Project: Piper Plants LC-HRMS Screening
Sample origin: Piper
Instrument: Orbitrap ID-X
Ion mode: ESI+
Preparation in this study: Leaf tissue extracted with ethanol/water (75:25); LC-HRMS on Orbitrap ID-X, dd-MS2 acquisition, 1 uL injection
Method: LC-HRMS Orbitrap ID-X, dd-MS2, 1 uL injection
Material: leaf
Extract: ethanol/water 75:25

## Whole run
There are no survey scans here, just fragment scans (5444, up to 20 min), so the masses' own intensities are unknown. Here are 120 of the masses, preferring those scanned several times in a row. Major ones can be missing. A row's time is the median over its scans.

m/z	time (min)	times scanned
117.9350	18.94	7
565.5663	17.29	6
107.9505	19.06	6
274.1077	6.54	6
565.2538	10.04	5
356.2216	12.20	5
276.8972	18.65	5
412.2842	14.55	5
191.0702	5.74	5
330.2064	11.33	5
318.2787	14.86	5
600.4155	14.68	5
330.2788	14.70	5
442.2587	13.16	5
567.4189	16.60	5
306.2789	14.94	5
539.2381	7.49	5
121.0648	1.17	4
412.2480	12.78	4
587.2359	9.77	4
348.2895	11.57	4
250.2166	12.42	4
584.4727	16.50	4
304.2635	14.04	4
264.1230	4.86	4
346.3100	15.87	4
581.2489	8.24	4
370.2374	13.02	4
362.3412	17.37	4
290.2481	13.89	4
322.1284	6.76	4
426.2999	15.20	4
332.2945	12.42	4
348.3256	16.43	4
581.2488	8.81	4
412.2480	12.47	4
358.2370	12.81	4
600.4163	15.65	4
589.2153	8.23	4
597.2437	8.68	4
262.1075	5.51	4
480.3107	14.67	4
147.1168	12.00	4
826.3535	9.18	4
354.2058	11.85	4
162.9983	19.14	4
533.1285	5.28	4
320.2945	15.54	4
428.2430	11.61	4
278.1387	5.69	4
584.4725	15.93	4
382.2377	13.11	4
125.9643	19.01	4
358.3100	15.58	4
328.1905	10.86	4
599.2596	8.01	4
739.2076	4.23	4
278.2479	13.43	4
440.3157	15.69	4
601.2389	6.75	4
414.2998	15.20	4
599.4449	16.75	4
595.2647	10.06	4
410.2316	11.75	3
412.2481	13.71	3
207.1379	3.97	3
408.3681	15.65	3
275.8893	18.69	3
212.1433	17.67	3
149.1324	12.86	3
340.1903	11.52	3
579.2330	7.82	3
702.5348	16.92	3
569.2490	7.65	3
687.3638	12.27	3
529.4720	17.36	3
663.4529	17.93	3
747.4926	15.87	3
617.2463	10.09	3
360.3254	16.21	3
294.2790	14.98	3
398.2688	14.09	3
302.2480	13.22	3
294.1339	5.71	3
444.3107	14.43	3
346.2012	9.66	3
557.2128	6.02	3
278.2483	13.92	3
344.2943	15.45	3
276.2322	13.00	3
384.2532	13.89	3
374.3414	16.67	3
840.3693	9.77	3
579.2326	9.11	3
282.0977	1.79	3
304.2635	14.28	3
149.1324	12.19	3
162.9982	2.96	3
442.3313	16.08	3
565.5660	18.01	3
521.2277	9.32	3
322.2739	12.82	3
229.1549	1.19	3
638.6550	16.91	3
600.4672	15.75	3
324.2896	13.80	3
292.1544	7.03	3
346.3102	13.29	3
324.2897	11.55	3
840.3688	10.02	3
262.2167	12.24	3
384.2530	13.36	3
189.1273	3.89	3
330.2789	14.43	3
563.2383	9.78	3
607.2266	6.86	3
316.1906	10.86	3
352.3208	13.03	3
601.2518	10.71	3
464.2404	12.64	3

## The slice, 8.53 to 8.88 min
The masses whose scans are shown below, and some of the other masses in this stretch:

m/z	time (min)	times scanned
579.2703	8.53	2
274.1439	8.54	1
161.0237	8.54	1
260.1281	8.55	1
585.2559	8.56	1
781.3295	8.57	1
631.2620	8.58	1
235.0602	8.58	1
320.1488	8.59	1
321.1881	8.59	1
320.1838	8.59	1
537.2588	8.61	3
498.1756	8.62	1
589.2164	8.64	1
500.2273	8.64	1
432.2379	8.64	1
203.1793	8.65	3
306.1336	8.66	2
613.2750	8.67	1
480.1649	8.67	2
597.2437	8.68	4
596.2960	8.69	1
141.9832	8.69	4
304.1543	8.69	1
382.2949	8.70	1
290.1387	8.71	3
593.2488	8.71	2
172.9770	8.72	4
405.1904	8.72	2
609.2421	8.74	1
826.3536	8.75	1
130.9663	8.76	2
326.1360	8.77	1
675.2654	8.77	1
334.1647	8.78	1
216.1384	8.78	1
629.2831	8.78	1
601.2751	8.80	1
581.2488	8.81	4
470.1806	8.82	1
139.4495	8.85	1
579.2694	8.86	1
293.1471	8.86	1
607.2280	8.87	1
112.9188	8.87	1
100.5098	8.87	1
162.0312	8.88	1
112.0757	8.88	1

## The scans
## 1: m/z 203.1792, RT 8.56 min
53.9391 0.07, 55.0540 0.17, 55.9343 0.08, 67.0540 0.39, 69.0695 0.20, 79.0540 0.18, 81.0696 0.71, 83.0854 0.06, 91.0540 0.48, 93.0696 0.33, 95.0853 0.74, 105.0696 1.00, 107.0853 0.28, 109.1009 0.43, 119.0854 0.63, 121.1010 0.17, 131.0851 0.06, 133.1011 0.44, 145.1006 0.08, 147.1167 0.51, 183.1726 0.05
Composition C15H23+; not identified further. Confidence 1.00.
Fragment ions:
147.1167 = C11H15+ (C4H8 lost)
145.1006 = C11H13+ (C4H10 lost)
133.1011 = C10H13+ (C5H10 lost)
131.0851 = C10H11+ (C5H12 lost)
121.1010 = C9H13+ (C6H10 lost)
119.0854 = C9H11+ (C6H12 lost)
109.1009 = C8H13+ (C7H10 lost)
107.0853 = C8H11+ (C7H12 lost)
105.0696 = C8H9+ (C7H14 lost)
95.0853 = C7H11+
93.0696 = C7H9+
91.0540 = C7H7+
83.0854 = C6H11+
81.0696 = C6H9+
79.0540 = C6H7+
69.0695 = C5H9+
67.0540 = C5H7+
55.0540 = C4H7+

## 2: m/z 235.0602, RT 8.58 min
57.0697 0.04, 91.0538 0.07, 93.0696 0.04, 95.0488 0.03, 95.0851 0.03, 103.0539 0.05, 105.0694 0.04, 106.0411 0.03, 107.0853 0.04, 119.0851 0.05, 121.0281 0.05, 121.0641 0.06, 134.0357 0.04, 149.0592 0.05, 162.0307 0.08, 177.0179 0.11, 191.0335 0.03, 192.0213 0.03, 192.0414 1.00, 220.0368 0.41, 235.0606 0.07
Composition C12H11O5+; not identified further. May be an in-source fragment. Confidence 0.99.
Fragment ions:
235.0606 = precursor
220.0368 = C11H8O5+•
192.0414 = C10H8O4+•
177.0179 = C9H5O4+ (C3H6O lost)
149.0592 = C9H9O2+ (C3H2O3 lost)
121.0641 = C8H9O+
121.0281 = C7H5O2+
119.0851 = C9H11+
105.0694 = C8H9+
103.0539 = C8H7+
91.0538 = C7H7+

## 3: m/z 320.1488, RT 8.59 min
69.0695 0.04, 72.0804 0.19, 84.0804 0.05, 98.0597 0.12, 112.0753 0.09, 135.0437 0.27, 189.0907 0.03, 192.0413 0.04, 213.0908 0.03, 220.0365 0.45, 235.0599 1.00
Ion C17H22NO5+, likely [M+H]+ of C17H21NO5; structure open. Confidence 0.89.
Fragment ions:
235.0599 = C12H11O5+ (C5H11N lost)
220.0365 = C11H8O5+•
135.0437 = C8H7O2+
112.0753 = C6H10NO+
98.0597 = C5H8NO+
84.0804 = C5H10N+
72.0804 = C4H10N+
69.0695 = C5H9+

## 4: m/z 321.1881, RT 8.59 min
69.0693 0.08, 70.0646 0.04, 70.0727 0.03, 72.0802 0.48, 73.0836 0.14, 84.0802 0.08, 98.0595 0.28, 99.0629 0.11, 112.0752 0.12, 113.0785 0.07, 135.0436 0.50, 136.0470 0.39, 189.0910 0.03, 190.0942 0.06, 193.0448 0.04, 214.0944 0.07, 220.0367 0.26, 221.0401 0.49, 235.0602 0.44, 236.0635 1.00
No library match. No confident formula. Low-mass fragments fit 112.0752 C6H10NO+, 98.0595 C5H8NO+, 84.0802 C5H10N+, 72.0802 C4H10N+, 69.0693 C5H9+.

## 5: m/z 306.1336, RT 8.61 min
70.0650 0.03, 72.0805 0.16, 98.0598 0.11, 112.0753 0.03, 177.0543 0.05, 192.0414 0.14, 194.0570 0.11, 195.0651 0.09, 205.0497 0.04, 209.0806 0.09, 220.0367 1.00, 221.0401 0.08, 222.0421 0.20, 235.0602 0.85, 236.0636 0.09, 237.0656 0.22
Composition C16H20NO5+; not identified further. May be an in-source fragment. Confidence 1.00.
Fragment ions:
235.0602 = C12H11O5+ (C4H9N lost)
220.0367 = C11H8O5+•
209.0806 = C11H13O4+ (C5H7NO lost)
205.0497 = C11H9O4+
195.0651 = C10H11O4+
194.0570 = C10H10O4+•
192.0414 = C10H8O4+•
177.0543 = C10H9O3+
98.0598 = C5H8NO+
72.0805 = C4H10N+

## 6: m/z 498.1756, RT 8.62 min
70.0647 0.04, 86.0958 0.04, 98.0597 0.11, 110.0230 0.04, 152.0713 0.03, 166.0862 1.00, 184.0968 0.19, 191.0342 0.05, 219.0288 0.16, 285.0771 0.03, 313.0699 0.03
Formula only (level 4): ion C26H28NO9+; adduct uncertain.
Fragment ions:
219.0288 = C11H7O5+
191.0342 = C10H7O4+
184.0968 = C9H14NO3+
166.0862 = C9H12NO2+
98.0597 = C5H8NO+
70.0647 = C4H8N+

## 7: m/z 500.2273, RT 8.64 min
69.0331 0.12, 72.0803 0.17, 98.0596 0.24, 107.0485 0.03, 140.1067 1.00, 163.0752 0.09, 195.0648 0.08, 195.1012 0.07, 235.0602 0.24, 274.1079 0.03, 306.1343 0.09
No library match. Candidate ion formulas, none certain: C27H34NO8+ 0.82. Assuming C27H34NO8+: fragments: 235.0602 C12H11O5+, 195.1012 C11H15O3+, 195.0648 C10H11O4+, 163.0752 C10H11O2+, 69.0331 C4H5O+.

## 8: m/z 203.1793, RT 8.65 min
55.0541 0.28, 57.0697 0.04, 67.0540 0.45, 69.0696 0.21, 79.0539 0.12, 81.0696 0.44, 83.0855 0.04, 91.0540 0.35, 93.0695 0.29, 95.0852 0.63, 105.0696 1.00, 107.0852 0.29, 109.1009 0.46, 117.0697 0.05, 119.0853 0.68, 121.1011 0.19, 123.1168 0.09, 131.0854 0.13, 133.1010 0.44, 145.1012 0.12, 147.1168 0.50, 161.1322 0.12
Composition C15H23+; not identified further. Confidence 1.00.
Fragment ions:
161.1322 = C12H17+ (C3H6 lost)
147.1168 = C11H15+ (C4H8 lost)
145.1012 = C11H13+ (C4H10 lost)
133.1010 = C10H13+ (C5H10 lost)
131.0854 = C10H11+ (C5H12 lost)
123.1168 = C9H15+ (C6H8 lost)
121.1011 = C9H13+ (C6H10 lost)
119.0853 = C9H11+ (C6H12 lost)
117.0697 = C9H9+ (C6H14 lost)
109.1009 = C8H13+ (C7H10 lost)
107.0852 = C8H11+ (C7H12 lost)
105.0696 = C8H9+ (C7H14 lost)
95.0852 = C7H11+
93.0695 = C7H9+
91.0540 = C7H7+
81.0696 = C6H9+
79.0539 = C6H7+
69.0696 = C5H9+
67.0540 = C5H7+
55.0541 = C4H7+

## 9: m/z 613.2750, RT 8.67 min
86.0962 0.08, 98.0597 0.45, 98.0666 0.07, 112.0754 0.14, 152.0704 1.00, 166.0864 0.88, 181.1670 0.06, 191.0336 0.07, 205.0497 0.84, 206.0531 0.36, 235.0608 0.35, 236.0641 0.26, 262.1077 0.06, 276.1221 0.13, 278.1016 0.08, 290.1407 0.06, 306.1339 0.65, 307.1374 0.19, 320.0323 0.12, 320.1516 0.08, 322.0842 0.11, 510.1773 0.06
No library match. No confident formula. Low-mass fragments fit 166.0864 C9H12NO2+, 152.0704 C8H10NO2+, 112.0754 C6H10NO+, 98.0597 C5H8NO+, 86.0962 C5H12N+.

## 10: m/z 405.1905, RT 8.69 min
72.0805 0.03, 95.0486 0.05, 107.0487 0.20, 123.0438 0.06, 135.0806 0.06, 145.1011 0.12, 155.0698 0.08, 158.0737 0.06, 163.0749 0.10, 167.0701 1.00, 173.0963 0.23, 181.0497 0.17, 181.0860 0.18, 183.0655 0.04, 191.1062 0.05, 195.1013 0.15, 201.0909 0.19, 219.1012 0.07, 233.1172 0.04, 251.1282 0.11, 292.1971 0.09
[M+H]+ of Fragransin B2 (C22H28O7); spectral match. COc1cc(C2OC(c3cc(OC)c(O)c(OC)c3)C(C)C2C)cc(OC)c1O.
Fragment ions:
251.1282 = C14H19O4+ (piece *C1OC(c2cc(OC)c(O)c(OC)c2)C(C)C1C)
233.1172 = C14H17O3+
219.1012 = C13H15O3+
201.0909 = C13H13O2+
195.1013 = C11H15O3+
191.1062 = C12H15O2+
183.0655 = C9H11O4+
181.0860 = C10H13O3+
181.0497 = C9H9O4+
173.0963 = C12H13O+
167.0701 = C9H11O3+
163.0749 = C10H11O2+
155.0698 = C8H11O3+ (piece *c1cc(OC)c(O)c(OC)c1)
145.1011 = C11H13+
135.0806 = C9H11O+
123.0438 = C7H7O2+
107.0487 = C7H7O+
95.0486 = C6H7O+

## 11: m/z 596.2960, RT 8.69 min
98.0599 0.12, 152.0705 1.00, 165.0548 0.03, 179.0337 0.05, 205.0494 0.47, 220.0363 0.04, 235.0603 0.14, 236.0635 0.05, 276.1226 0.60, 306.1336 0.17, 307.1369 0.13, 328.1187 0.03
Tentatively COc1cc2c(cc1C=CC(=O)N1CCCCC1)OCO2 (C16H19NO4, [2M+NH4]+). This ion alone may not settle the call. Confidence 0.62.
Fragment ions:
306.1336 = C16H20NO5+
276.1226 = C15H18NO4+
235.0603 = C12H11O5+
205.0494 = C11H9O4+
179.0337 = C9H7O4+
152.0705 = C8H10NO2+
98.0599 = C5H8NO+

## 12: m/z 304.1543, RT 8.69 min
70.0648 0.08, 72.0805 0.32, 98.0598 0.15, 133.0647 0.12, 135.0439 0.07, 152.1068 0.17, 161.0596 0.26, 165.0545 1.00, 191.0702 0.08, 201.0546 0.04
Composition C17H22NO4+; not identified further. Confidence 0.99.
Fragment ions:
201.0546 = C12H9O3+
191.0702 = C11H11O3+
165.0545 = C9H9O3+
161.0596 = C10H9O2+
152.1068 = C9H14NO+
135.0439 = C8H7O2+
133.0647 = C9H9O+
98.0598 = C5H8NO+
72.0805 = C4H10N+
70.0648 = C4H8N+

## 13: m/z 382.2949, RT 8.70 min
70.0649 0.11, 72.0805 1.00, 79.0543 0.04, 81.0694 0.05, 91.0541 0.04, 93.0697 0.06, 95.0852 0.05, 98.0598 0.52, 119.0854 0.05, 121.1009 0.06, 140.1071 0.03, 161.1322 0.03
Best ion formula, uncertain: C22H40NO4+. Confidence 0.85.
Fragment ions:
121.1009 = C9H13+
119.0854 = C9H11+
98.0598 = C5H8NO+
95.0852 = C7H11+
93.0697 = C7H9+
81.0694 = C6H9+
72.0805 = C4H10N+
70.0649 = C4H8N+

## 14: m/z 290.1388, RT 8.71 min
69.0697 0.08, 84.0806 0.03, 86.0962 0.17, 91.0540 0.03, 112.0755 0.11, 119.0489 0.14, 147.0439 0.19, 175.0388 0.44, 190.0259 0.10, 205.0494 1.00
Composition C16H20NO4+; not identified further. Confidence 1.00.
Fragment ions:
205.0494 = C11H9O4+ (C5H11N lost)
190.0259 = C10H6O4+•
175.0388 = C10H7O3+
147.0439 = C9H7O2+
119.0489 = C8H7O+
112.0755 = C6H10NO+
86.0962 = C5H12N+
69.0697 = C5H9+

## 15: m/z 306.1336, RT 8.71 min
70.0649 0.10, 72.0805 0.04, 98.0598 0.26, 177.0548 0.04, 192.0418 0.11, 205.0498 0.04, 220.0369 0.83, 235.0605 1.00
Composition C16H20NO5+; not identified further. May be an in-source fragment. Confidence 1.00.
Fragment ions:
235.0605 = C12H11O5+ (C4H9N lost)
220.0369 = C11H8O5+•
205.0498 = C11H9O4+
192.0418 = C10H8O4+•
98.0598 = C5H8NO+
70.0649 = C4H8N+

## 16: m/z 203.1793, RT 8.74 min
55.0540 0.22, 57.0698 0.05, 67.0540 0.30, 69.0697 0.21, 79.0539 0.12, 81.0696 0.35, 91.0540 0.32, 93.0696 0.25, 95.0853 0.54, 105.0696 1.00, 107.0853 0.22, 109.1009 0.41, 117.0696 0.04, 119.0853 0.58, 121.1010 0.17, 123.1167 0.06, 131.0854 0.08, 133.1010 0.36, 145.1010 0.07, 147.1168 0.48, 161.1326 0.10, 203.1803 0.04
Composition C15H23+; not identified further. Confidence 1.00.
Fragment ions:
203.1803 = precursor
161.1326 = C12H17+ (C3H6 lost)
147.1168 = C11H15+ (C4H8 lost)
145.1010 = C11H13+ (C4H10 lost)
133.1010 = C10H13+ (C5H10 lost)
131.0854 = C10H11+ (C5H12 lost)
123.1167 = C9H15+ (C6H8 lost)
121.1010 = C9H13+ (C6H10 lost)
119.0853 = C9H11+ (C6H12 lost)
109.1009 = C8H13+ (C7H10 lost)
107.0853 = C8H11+ (C7H12 lost)
105.0696 = C8H9+ (C7H14 lost)
95.0853 = C7H11+
93.0696 = C7H9+
91.0540 = C7H7+
81.0696 = C6H9+
79.0539 = C6H7+
69.0697 = C5H9+
67.0540 = C5H7+
57.0698 = C4H9+
55.0540 = C4H7+

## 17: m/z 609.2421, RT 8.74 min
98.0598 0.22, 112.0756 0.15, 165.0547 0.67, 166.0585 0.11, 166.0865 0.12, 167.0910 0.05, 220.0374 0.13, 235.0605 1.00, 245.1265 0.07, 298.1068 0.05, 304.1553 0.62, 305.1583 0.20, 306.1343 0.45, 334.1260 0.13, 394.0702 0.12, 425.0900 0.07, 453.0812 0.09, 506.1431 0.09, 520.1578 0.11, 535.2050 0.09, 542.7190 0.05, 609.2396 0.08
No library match. No confident formula. Low-mass fragments fit 166.0865 C9H12NO2+, 112.0756 C6H10NO+, 98.0598 C5H8NO+.

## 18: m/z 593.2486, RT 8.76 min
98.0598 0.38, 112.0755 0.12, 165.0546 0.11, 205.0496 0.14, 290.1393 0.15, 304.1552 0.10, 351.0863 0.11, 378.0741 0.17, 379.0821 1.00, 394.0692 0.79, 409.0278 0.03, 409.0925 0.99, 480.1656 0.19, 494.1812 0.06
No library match. No confident formula. Low-mass fragments fit 112.0755 C6H10NO+, 98.0598 C5H8NO+.

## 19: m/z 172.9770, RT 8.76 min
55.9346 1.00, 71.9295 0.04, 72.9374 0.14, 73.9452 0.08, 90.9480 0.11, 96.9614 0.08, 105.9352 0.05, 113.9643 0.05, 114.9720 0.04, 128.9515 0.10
Reads as inorganic or metal-containing ion. Confidence 0.80.

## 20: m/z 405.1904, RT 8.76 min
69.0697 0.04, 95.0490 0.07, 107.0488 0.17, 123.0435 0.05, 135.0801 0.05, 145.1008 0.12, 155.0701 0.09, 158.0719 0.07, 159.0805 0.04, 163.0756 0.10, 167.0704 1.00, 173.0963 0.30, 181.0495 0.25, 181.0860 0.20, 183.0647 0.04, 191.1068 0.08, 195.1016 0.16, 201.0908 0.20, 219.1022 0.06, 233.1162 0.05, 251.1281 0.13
Putatively Fragransin B2 (C22H28O7, [M+H]+): COc1cc(C2OC(c3cc(OC)c(O)c(OC)c3)C(C)C2C)cc(OC)c1O.
Fragment ions:
251.1281 = C14H19O4+ (piece *C1OC(c2cc(OC)c(O)c(OC)c2)C(C)C1C)
233.1162 = C14H17O3+
201.0908 = C13H13O2+
195.1016 = C11H15O3+
191.1068 = C12H15O2+
183.0647 = C9H11O4+
181.0860 = C10H13O3+
181.0495 = C9H9O4+
173.0963 = C12H13O+
167.0704 = C9H11O3+
163.0756 = C10H11O2+
159.0805 = C11H11O+
155.0701 = C8H11O3+ (piece *c1cc(OC)c(O)c(OC)c1)
145.1008 = C11H13+
135.0801 = C9H11O+
123.0435 = C7H7O2+
107.0488 = C7H7O+
95.0490 = C6H7O+
69.0697 = C5H9+

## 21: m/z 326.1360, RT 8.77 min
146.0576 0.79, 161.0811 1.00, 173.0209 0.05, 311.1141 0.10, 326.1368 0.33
Composition C17H21NNaO4+; not identified further. Confidence 0.95.
Fragment ions:
326.1368 = precursor
173.0209 = C8H6NaO3+
161.0811 = C7H13O4+
146.0576 = C7H9NNaO+

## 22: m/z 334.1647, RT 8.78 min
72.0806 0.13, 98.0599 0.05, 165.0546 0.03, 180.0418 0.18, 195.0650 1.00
Composition C18H24NO5+; not identified further. Confidence 0.98. Class: Benzodioxoles.
Fragment ions:
195.0650 = C10H11O4+
180.0418 = C9H8O4+•
98.0599 = C5H8NO+
72.0806 = C4H10N+

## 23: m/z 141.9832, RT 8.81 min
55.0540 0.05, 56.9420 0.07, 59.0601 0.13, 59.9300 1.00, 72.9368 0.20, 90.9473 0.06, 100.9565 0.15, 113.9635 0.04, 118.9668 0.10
Reads as inorganic or metal-containing ion. Confidence 0.80.

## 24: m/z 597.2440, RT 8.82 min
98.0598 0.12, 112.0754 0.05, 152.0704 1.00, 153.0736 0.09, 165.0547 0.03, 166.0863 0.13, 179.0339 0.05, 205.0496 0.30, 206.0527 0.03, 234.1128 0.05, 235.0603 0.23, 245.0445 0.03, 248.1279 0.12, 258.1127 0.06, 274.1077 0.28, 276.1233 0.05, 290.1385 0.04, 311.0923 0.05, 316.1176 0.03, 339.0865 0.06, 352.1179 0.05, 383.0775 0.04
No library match. Candidate ion formulas, none certain: C31H37N2O10+ 0.17. Low-mass fragments fit 166.0863 C9H12NO2+, 152.0704 C8H10NO2+, 112.0754 C6H10NO+, 98.0598 C5H8NO+.

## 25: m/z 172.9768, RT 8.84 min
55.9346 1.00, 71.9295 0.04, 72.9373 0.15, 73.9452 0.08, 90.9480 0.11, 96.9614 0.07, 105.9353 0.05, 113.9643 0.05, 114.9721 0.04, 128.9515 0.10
Reads as inorganic or metal-containing ion. Confidence 0.80.

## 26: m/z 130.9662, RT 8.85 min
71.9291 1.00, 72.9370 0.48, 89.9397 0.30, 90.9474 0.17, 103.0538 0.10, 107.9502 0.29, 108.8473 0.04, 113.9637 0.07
Reads as inorganic or metal-containing ion. Confidence 0.80.

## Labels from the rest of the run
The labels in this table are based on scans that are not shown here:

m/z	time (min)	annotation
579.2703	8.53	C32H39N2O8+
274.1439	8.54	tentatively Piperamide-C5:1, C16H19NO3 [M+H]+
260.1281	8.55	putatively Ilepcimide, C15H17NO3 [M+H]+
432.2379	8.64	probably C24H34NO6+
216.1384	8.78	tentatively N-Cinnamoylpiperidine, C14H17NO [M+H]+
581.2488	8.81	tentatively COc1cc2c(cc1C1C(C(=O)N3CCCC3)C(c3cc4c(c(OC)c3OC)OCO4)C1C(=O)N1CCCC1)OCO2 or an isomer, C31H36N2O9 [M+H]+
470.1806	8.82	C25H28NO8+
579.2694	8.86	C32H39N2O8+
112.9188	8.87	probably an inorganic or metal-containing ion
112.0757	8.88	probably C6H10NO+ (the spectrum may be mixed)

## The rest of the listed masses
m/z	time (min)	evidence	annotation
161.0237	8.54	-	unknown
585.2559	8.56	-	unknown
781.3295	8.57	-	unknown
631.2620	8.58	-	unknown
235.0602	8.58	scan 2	C12H11O5+
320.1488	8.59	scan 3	probably C17H21NO5 [M+H]+
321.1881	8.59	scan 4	unknown
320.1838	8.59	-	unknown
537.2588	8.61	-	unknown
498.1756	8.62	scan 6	C26H28NO9+
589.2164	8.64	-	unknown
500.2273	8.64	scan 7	unknown
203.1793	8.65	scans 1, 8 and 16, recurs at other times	C15H23+ (perhaps background, or a peak's tail)
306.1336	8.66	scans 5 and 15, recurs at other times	C16H20NO5+ (perhaps background, or a peak's tail)
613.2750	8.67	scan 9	unknown
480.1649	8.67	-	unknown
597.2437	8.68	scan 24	unknown
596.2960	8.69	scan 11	tentatively COc1cc2c(cc1C=CC(=O)N1CCCCC1)OCO2, C16H19NO4 [2M+NH4]+
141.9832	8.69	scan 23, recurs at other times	probably an inorganic or metal-containing ion (perhaps background, or a peak's tail)
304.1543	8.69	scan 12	C17H22NO4+
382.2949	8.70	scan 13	tentatively C22H40NO4+
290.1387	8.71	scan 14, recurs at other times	C16H20NO4+ (perhaps background, or a peak's tail)
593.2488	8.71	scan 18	unknown
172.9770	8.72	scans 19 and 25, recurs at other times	probably an inorganic or metal-containing ion (perhaps background, or a peak's tail)
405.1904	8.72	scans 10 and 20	putatively Fragransin B2, C22H28O7 [M+H]+
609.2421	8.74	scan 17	unknown
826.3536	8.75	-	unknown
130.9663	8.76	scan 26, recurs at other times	probably an inorganic or metal-containing ion (perhaps background, or a peak's tail)
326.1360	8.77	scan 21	C17H21NNaO4+
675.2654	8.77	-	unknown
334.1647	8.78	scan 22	C18H24NO5+
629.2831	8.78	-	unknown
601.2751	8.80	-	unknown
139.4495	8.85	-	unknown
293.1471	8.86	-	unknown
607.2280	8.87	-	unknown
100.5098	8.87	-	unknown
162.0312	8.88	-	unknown